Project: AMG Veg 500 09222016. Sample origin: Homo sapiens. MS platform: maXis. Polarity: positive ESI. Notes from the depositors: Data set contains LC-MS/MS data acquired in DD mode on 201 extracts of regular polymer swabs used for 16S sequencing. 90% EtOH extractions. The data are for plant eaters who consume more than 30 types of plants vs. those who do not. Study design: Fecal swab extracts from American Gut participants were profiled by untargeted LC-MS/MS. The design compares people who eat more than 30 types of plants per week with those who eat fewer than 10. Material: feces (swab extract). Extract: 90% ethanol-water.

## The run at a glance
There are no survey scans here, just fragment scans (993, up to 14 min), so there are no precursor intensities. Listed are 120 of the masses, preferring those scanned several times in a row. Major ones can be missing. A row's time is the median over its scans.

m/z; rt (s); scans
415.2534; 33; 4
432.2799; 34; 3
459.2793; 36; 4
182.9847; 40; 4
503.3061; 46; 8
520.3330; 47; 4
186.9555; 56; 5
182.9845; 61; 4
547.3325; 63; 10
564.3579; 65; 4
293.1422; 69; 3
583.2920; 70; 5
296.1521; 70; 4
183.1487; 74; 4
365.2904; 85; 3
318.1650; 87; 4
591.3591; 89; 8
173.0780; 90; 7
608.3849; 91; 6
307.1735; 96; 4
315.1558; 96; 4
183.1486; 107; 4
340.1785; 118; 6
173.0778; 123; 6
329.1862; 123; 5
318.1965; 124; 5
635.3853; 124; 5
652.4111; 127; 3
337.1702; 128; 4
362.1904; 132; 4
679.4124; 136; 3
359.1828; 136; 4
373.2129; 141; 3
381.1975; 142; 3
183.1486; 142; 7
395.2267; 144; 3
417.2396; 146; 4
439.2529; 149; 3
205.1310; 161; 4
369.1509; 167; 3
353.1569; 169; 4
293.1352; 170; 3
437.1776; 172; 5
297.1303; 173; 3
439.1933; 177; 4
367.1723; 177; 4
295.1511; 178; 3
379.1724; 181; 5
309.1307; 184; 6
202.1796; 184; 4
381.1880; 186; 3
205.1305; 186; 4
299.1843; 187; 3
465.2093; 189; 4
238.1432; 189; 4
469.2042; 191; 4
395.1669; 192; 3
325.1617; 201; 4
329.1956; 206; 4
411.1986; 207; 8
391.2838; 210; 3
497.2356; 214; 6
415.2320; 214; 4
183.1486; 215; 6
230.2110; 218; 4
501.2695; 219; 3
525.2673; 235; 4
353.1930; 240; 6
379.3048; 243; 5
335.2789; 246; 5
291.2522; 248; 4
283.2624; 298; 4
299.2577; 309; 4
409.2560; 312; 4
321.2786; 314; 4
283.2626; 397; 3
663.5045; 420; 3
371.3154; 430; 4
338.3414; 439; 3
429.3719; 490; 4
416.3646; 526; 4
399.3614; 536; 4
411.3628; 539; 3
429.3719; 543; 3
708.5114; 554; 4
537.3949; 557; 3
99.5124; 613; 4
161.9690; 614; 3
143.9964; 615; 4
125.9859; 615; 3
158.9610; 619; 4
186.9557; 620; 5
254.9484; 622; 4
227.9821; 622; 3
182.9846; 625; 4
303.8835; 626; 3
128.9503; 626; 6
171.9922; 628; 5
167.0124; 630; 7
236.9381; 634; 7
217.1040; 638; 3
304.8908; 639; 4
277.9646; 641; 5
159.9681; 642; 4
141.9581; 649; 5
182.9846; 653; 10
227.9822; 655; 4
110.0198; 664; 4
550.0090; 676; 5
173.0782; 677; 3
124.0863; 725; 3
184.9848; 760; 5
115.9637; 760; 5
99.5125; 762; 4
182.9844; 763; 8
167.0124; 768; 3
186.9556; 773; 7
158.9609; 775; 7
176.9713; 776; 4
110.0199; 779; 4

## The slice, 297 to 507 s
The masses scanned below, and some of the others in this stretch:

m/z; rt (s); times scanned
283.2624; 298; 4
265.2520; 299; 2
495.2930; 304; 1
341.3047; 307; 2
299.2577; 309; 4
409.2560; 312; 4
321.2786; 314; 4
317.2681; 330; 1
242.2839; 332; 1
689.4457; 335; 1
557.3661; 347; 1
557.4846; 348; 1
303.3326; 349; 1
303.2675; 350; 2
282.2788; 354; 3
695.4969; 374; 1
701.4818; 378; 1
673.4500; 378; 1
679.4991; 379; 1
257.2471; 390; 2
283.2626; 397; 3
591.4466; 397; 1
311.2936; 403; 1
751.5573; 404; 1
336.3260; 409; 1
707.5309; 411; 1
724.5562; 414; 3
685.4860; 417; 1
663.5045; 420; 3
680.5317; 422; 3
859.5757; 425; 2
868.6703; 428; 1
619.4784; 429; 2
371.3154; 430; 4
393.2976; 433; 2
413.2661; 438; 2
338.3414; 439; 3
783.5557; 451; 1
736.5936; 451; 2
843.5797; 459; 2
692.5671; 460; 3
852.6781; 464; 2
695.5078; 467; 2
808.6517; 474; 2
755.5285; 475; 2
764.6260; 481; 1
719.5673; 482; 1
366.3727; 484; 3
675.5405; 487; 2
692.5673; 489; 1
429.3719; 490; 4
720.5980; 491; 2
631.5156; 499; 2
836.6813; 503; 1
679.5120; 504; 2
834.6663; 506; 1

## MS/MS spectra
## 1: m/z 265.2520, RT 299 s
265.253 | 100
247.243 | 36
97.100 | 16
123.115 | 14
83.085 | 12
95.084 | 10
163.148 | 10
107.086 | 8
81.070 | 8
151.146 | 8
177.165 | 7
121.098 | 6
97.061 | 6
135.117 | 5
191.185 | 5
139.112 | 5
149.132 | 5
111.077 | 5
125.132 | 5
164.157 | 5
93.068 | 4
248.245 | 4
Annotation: Ion formula C18H33O+; adduct and structure open. (p = 1.00).
Peak assignments:
81.070 C6H9+
83.085 C6H11+
97.100 C7H13+
107.086 C8H11+
125.132 C9H17+
135.117 C10H15+
139.112 C9H15O+
149.132 C11H17+
163.148 C12H19+
247.243 C18H31+ (H2O lost)
265.253 precursor

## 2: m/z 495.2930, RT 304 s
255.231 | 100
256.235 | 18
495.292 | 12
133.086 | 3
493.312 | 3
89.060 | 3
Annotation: Best ion formula, uncertain: C25H44NaO8+. A better scan would help confirm this. (p = 0.84).
Peak assignments:
255.231 C16H31O2+
495.292 precursor

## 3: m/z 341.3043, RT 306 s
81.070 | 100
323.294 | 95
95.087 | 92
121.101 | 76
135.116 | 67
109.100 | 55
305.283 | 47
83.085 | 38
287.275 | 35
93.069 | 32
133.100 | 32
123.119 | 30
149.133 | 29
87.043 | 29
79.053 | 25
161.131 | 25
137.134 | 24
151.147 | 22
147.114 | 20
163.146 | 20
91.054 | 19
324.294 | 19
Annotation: Ion C21H41O3+, likely [M+H]+ of C21H40O3; structure open. (p = 0.96).
Candidates for C21H40O3 [M+H]+, with the chance of each:
henicosa-12,15-diene-1,2,4-triol, CCCCCC=CCC=CCCCCCCCC(O)CC(O)CO, p=0.27
henicosa-12,15-diene-1,2,3-triol, CCCCCC=CCC=CCCCCCCCCC(O)C(O)CO, p=0.05
other, p=0.68
Peak assignments:
79.053 C6H7+
81.070 C6H9+
83.085 C6H11+
87.043 C4H7O2+
91.054 C7H7+
109.100 C8H13+
121.101 C9H13+
133.100 C10H13+
135.116 C10H15+
149.133 C11H17+
151.147 C11H19+
161.131 C12H17+
305.283 C21H37O+ (2 H2O lost)
323.294 C21H39O2+ (H2O lost)

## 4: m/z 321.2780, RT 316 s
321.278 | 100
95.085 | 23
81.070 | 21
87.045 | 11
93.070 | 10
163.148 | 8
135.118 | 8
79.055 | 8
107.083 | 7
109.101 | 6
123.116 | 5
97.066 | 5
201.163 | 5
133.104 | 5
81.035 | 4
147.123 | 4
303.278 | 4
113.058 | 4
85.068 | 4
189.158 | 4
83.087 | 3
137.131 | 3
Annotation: Best ion formula, uncertain: C21H37O2+. (p = 0.88).
Peak assignments:
79.055 C6H7+
81.070 C6H9+
87.045 C4H7O2+
93.070 C7H9+
95.085 C7H11+
109.101 C8H13+
123.116 C9H15+
163.148 C12H19+
321.278 precursor

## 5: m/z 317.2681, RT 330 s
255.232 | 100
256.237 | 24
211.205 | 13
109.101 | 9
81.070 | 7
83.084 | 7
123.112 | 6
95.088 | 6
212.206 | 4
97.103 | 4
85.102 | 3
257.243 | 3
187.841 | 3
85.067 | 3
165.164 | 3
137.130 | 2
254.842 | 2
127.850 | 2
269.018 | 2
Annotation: Tentatively 2-(2-hydroxyethoxy)ethyl tetradecanoate, CCCCCCCCCCCCCC(=O)OCCOCCO or a related isomer (C18H36O4, [M+H]+). A better scan would help confirm this. (p = 0.69).
Peak assignments:
81.070 C6H9+
109.101 C8H13+
211.205 C14H27O+
255.232 C16H31O2+ (C2H6O2 lost)

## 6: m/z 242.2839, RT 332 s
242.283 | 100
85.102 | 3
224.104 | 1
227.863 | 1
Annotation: Ion formula C16H36N+; adduct and structure open. (p = 1.00). Class: Organonitrogen compounds.
Peak assignments:
85.102 C6H13+
242.283 precursor

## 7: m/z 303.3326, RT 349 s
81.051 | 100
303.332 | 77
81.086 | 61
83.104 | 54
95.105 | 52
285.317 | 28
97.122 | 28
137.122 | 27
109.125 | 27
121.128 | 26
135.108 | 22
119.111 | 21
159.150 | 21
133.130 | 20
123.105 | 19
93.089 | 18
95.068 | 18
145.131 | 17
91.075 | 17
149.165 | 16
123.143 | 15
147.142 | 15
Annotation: Low-mass fragments fit 91.075 C4H11O2+.

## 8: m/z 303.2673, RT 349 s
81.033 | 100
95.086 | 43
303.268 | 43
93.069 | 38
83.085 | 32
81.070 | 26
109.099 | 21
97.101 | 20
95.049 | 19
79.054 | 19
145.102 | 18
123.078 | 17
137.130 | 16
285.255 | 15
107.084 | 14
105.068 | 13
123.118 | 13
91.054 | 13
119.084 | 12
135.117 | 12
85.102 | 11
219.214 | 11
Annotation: Ion formula C21H35O+; adduct and structure open. (p = 1.00).
Peak assignments:
79.054 C6H7+
81.033 C5H5O+
81.070 C6H9+
83.085 C6H11+
91.054 C7H7+
93.069 C7H9+
95.049 C6H7O+
95.086 C7H11+
97.101 C7H13+
107.084 C8H11+
119.084 C9H11+
135.117 C10H15+
303.268 precursor

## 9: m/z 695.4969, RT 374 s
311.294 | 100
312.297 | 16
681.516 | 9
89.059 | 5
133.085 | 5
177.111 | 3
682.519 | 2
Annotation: Likely CCCCCCCCCCCCCCCCCC(=O)OCCOCCOCCOCCOCCOCCOCCOCCOCC(=O)O or a close isomer (C36H70O12, [M+H]+). (p = 0.71).
Peak assignments:
89.059 C4H9O2+
133.085 C6H13O3+
311.294 C20H39O2+

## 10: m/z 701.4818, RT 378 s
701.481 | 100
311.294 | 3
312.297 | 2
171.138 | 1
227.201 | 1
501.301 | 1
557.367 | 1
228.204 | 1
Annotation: Ion C36H70NaO11+, likely [M+Na]+ of C36H70O11; structure open. (p = 0.77).
Candidates for C36H70O11 [M+Na]+, with the chance of each:
CCCCCCCCCCCC(=O)OCCOCCOCCOCCOCCOCCOCCOCCOC(=O)CCCCCCC, p=0.45
CCCCCCCCCCCC(=O)OCCOCCOCCOCCOCCOCCOCCOCCOC(=O)C(CC)CCCC, p=0.18
other, p=0.37
Peak assignments:
171.138 C10H19O2+
227.201 C14H27O2+
311.294 C20H39O2+
501.301 C24H46NaO9+
557.367 C28H54NaO9+
701.481 precursor

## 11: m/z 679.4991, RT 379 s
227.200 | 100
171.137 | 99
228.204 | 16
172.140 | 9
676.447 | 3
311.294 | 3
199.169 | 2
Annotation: Elutes with scan 10, and the two masses fit one molecule, C36H70O11, as [M+Na]+ there and [M+H]+ here. Likely CCCCCCCCCCCC(=O)OCCOCCOCCOCCOCCOCCOCCOCCOC(=O)CCCCCCC or a close isomer (C36H70O11, [M+H]+). (p = 0.74).
Peak assignments:
171.137 C10H19O2+
227.200 C14H27O2+

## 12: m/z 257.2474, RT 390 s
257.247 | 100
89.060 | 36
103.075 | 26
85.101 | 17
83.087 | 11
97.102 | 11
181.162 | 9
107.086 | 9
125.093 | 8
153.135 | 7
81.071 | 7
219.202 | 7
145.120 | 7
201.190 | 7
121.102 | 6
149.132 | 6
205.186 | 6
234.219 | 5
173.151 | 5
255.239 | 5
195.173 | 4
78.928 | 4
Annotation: Ion formula C16H33O2+; adduct and structure open. (p = 1.00).
Candidates for C16H32O2 [M+H]+, with the chance of each:
Methyl pentadecanoate, CCCCCCCCCCCCCCC(=O)OC, p=0.25
Ethyl myristate, CCCCCCCCCCCCCC(=O)OCC, p=0.04
other, p=0.71
Peak assignments:
81.071 C6H9+
85.101 C6H13+
97.102 C7H13+
103.075 C5H11O2+
107.086 C8H11+
121.102 C9H13+
195.173 C13H23O+
257.247 precursor

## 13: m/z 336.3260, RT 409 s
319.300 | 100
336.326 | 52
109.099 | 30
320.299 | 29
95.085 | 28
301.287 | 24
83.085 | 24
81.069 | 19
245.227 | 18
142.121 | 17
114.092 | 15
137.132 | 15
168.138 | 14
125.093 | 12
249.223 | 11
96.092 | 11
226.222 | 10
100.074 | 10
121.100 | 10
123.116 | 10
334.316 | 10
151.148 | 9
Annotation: Probably FA 22:2 amide, C22H41NO, as [M+H]+. (p = 0.72).
Peak assignments:
81.069 C6H9+
83.085 C6H11+
95.085 C7H11+
114.092 C6H12NO+
121.100 C9H13+
123.116 C9H15+
137.132 C10H17+
151.148 C11H19+
168.138 C10H18NO+
301.287 C22H37+ (H2O + NH3 lost)
319.300 C22H39O+ (NH3 lost)
336.326 precursor

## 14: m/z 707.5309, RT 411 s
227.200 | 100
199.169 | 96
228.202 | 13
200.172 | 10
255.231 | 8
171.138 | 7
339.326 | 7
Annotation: Likely CCCCCCCCCCCC(=O)OCCOCCOCCOCCOCCOCCOCCOCCOC(=O)CCCCCCCCC or a close isomer (C38H74O11, [M+H]+). (p = 0.75).
Peak assignments:
171.138 C10H19O2+
199.169 C12H23O2+
227.200 C14H27O2+
255.231 C16H31O2+
339.326 C22H43O2+

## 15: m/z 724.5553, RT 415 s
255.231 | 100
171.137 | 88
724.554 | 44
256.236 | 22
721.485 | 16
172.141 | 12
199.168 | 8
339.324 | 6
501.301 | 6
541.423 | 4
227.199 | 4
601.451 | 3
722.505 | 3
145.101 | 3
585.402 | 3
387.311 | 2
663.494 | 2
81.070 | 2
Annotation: Comes out with scan 14, and together they fit one molecule, C38H74O11, as [M+H]+ there and [M+NH4]+ here. The ion is then C38H78NO11+.
Candidates for C38H74O11 [M+NH4]+, with the chance of each:
CCCCCCCCCCCCCC(=O)OCCOCCOCCOCCOCCOCCOCCOCCOC(=O)CCCCCCC (in silico), p=0.18
CCCCCCCCCCCC(=O)OCCOCCOCCOCCOCCOCCOCCOCCOC(=O)CCCCCCCCC, p=0.04
other, p=0.78
Peak assignments:
171.137 C10H19O2+
199.168 C12H23O2+
255.231 C16H31O2+
339.324 C22H43O2+
724.554 precursor

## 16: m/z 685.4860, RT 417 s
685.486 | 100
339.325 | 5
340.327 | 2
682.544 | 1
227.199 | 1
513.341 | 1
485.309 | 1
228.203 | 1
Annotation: Tentatively CCCCCCCCCCCC(=O)OCCOCCOCCOCCOCCOCCOCCOC(=O)CCCCCCCCC or a related isomer (C36H70O10, [M+Na]+). (p = 0.64).
Peak assignments:
339.325 C22H43O2+
485.309 C24H46NaO8+
513.341 C26H50NaO8+
685.486 precursor

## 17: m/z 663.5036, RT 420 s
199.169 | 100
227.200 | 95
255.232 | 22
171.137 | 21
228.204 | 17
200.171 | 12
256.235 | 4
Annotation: Appears at about the same time as scan 16, and together they fit one molecule, C36H70O10, as [M+Na]+ there and [M+H]+ here. The ion is then C36H71O10+.
Peak assignments:
171.137 C10H19O2+
199.169 C12H23O2+
227.200 C14H27O2+
255.232 C16H31O2+

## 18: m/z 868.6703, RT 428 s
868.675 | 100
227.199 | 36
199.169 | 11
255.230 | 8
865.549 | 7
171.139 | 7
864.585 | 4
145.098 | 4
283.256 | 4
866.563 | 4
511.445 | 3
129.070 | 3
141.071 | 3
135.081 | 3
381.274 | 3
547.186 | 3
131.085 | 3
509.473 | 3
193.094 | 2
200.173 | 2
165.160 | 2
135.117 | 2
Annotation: Low-mass fragments fit 135.117 C10H15+, 131.085 C10H11+, 129.070 C10H9+.

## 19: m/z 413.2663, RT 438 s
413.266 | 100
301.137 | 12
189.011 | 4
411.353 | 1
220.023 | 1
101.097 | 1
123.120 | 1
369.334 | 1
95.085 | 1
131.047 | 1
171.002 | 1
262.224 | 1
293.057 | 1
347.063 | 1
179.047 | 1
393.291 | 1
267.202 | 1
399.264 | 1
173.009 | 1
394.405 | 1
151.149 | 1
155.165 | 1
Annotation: Ion formula C24H38NaO4+; adduct and structure open.

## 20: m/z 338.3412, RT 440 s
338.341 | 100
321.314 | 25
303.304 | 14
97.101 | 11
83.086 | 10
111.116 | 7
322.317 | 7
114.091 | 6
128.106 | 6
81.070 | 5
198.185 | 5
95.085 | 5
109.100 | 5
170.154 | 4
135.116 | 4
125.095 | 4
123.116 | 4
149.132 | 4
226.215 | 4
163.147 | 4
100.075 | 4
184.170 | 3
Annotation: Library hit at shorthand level: FA 22:1 amide | C22H43NO | [M+H]+.
Peak assignments:
81.070 C6H9+
83.086 C6H11+
95.085 C7H11+
97.101 C7H13+
100.075 C5H10NO+
109.100 C8H13+
111.116 C8H15+
114.091 C6H12NO+
123.116 C9H15+
135.116 C10H15+
149.132 C11H17+
163.147 C12H19+
170.154 C10H20NO+
184.170 C11H22NO+
198.185 C12H24NO+
303.304 C22H39+ (H2O + NH3 lost)
321.314 C22H41O+ (NH3 lost)
338.341 precursor

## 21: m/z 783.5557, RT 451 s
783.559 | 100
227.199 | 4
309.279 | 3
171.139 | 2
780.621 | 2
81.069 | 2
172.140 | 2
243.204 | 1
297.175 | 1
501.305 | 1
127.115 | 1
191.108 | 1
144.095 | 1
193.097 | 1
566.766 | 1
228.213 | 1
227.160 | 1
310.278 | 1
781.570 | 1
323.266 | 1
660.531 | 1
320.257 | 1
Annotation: Low-mass fragments fit 81.069 C6H9+.

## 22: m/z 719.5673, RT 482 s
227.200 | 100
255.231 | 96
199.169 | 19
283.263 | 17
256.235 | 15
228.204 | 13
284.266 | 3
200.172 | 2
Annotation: Best ion formula, uncertain: C40H79O10+. This ion alone may not settle the call. (p = 0.64).
Peak assignments:
199.169 C12H23O2+
227.200 C14H27O2+
255.231 C16H31O2+
283.263 C18H35O2+

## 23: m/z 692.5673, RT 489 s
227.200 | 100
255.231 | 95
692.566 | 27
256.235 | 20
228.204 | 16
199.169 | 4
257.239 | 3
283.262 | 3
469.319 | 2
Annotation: Ion C38H78NO9+, likely [M+NH4]+ of C38H74O9; structure open. (p = 0.92).
Candidates for C38H74O9 [M+NH4]+, with the chance of each:
CCCCCCCCCCCCCC(=O)OCCOCCOCCOCCOCCOCCOC(=O)CCCCCCCCCCC (in silico), p=0.22
other, p=0.78
Peak assignments:
227.200 C14H27O2+
255.231 C16H31O2+
692.566 precursor

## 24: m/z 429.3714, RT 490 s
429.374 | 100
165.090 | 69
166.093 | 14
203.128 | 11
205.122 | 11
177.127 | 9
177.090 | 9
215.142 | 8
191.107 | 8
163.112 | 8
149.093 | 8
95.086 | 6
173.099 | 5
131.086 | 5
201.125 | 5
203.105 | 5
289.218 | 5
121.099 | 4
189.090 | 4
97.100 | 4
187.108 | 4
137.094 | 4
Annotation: Ion formula C29H49O2+; adduct and structure open. (p = 0.95).
Peak assignments:
95.086 C7H11+
131.086 C10H11+
163.112 C11H15O+
165.090 C10H13O2+
177.090 C11H13O2+
177.127 C12H17O+
189.090 C12H13O2+
191.107 C12H15O2+
203.105 C13H15O2+
205.122 C13H17O2+
215.142 C15H19O+
429.374 precursor

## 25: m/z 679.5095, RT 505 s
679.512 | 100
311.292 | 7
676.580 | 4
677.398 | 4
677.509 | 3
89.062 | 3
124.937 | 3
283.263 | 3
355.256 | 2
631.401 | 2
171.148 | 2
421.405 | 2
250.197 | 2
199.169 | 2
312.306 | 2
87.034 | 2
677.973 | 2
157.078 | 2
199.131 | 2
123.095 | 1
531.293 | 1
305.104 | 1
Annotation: Unassigned.

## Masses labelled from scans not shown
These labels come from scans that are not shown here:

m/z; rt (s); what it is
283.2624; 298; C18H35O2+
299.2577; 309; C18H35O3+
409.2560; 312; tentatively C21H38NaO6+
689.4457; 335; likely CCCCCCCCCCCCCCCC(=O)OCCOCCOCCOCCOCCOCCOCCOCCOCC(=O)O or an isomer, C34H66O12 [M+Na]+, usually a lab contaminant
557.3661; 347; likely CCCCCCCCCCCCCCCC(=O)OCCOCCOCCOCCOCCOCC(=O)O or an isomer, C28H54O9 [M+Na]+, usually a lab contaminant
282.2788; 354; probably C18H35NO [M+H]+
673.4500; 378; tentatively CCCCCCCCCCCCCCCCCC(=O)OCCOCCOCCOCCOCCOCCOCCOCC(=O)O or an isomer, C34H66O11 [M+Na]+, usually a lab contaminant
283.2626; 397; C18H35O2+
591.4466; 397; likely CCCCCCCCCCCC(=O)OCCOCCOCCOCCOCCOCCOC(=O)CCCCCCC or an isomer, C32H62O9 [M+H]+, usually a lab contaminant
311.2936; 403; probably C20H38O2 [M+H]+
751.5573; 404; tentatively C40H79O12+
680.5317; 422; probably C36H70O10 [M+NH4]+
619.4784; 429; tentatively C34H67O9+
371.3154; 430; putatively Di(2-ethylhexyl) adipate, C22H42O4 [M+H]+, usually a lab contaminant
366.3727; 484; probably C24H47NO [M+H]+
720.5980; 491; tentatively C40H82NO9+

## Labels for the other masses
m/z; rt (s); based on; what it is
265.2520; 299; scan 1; C18H33O+
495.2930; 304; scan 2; tentatively C25H44NaO8+
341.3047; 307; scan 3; probably C21H40O3 [M+H]+
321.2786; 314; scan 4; tentatively C21H37O2+
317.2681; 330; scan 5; tentatively 2-(2-hydroxyethoxy)ethyl tetradecanoate or an isomer, C18H36O4 [M+H]+, usually a lab contaminant
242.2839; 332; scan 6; C16H36N+
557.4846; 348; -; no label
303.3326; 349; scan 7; no label
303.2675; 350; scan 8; C21H35O+
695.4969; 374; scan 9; likely CCCCCCCCCCCCCCCCCC(=O)OCCOCCOCCOCCOCCOCCOCCOCCOCC(=O)O or an isomer, C36H70O12 [M+H]+, usually a lab contaminant
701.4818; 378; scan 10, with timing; probably [M+Na]+ of the molecule that gives 679.4991 (C36H70O11), usually a lab contaminant
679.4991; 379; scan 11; likely CCCCCCCCCCCC(=O)OCCOCCOCCOCCOCCOCCOCCOCCOC(=O)CCCCCCC or an isomer, C36H70O11 [M+H]+, usually a lab contaminant
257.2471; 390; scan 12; C16H33O2+
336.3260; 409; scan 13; likely FA 22:2 amide, C22H41NO [M+H]+, usually a lab contaminant
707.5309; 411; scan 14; likely CCCCCCCCCCCC(=O)OCCOCCOCCOCCOCCOCCOCCOCCOC(=O)CCCCCCCCC or an isomer, C38H74O11 [M+H]+, usually a lab contaminant
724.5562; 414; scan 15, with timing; probably [M+NH4]+ of the molecule that gives 707.5309 (C38H74O11), usually a lab contaminant
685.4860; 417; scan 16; tentatively CCCCCCCCCCCC(=O)OCCOCCOCCOCCOCCOCCOCCOC(=O)CCCCCCCCC or an isomer, C36H70O10 [M+Na]+, usually a lab contaminant
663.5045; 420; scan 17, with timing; probably [M+H]+ of the molecule that gives 685.4860 (C36H70O10), usually a lab contaminant
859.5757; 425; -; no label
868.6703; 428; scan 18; no label
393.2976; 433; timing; probably [M+Na]+ of the molecule that gives 371.3154 (putatively Di(2-ethylhexyl) adipate), usually a lab contaminant
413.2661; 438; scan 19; probably C24H38NaO4+
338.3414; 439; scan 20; putatively FA 22:1 amide, C22H43NO [M+H]+, usually a lab contaminant
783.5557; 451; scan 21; no label
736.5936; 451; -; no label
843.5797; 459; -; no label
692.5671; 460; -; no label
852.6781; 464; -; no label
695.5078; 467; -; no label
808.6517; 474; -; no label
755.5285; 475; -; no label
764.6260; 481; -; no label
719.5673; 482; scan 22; tentatively C40H79O10+
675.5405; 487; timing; probably [M+H]+ of the molecule that gives 692.5673 (C38H74O9)
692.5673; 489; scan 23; probably C38H74O9 [M+NH4]+
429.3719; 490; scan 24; C29H49O2+
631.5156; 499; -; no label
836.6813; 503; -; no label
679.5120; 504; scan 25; no label
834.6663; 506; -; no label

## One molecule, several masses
- At 379 s, 2 masses probably come from one molecule, likely CCCCCCCCCCCC(=O)OCCOCCOCCOCCOCCOCCOCCOCCOC(=O)CCCCCCC or an isomer (C36H70O11), usually a lab contaminant: 679.4991 [M+H]+ and 701.4818 [M+Na]+.
- At 411 s, 2 masses probably come from one molecule, likely CCCCCCCCCCCC(=O)OCCOCCOCCOCCOCCOCCOCCOCCOC(=O)CCCCCCCCC or an isomer (C38H74O11), usually a lab contaminant: 707.5309 [M+H]+ and 724.5562 [M+NH4]+.
- At 417 s, 2 masses probably come from one molecule, tentatively CCCCCCCCCCCC(=O)OCCOCCOCCOCCOCCOCCOCCOC(=O)CCCCCCCCC or an isomer (C36H70O10), usually a lab contaminant: 685.4860 [M+Na]+ and 663.5045 [M+H]+.
- At 430 s, 2 masses probably come from one molecule, putatively Di(2-ethylhexyl) adipate (C22H42O4), usually a lab contaminant: 371.3154 [M+H]+ and 393.2976 [M+Na]+.
- At 489 s, 2 masses probably come from one molecule, C38H74O9: 692.5673 [M+NH4]+ and 675.5405 [M+H]+.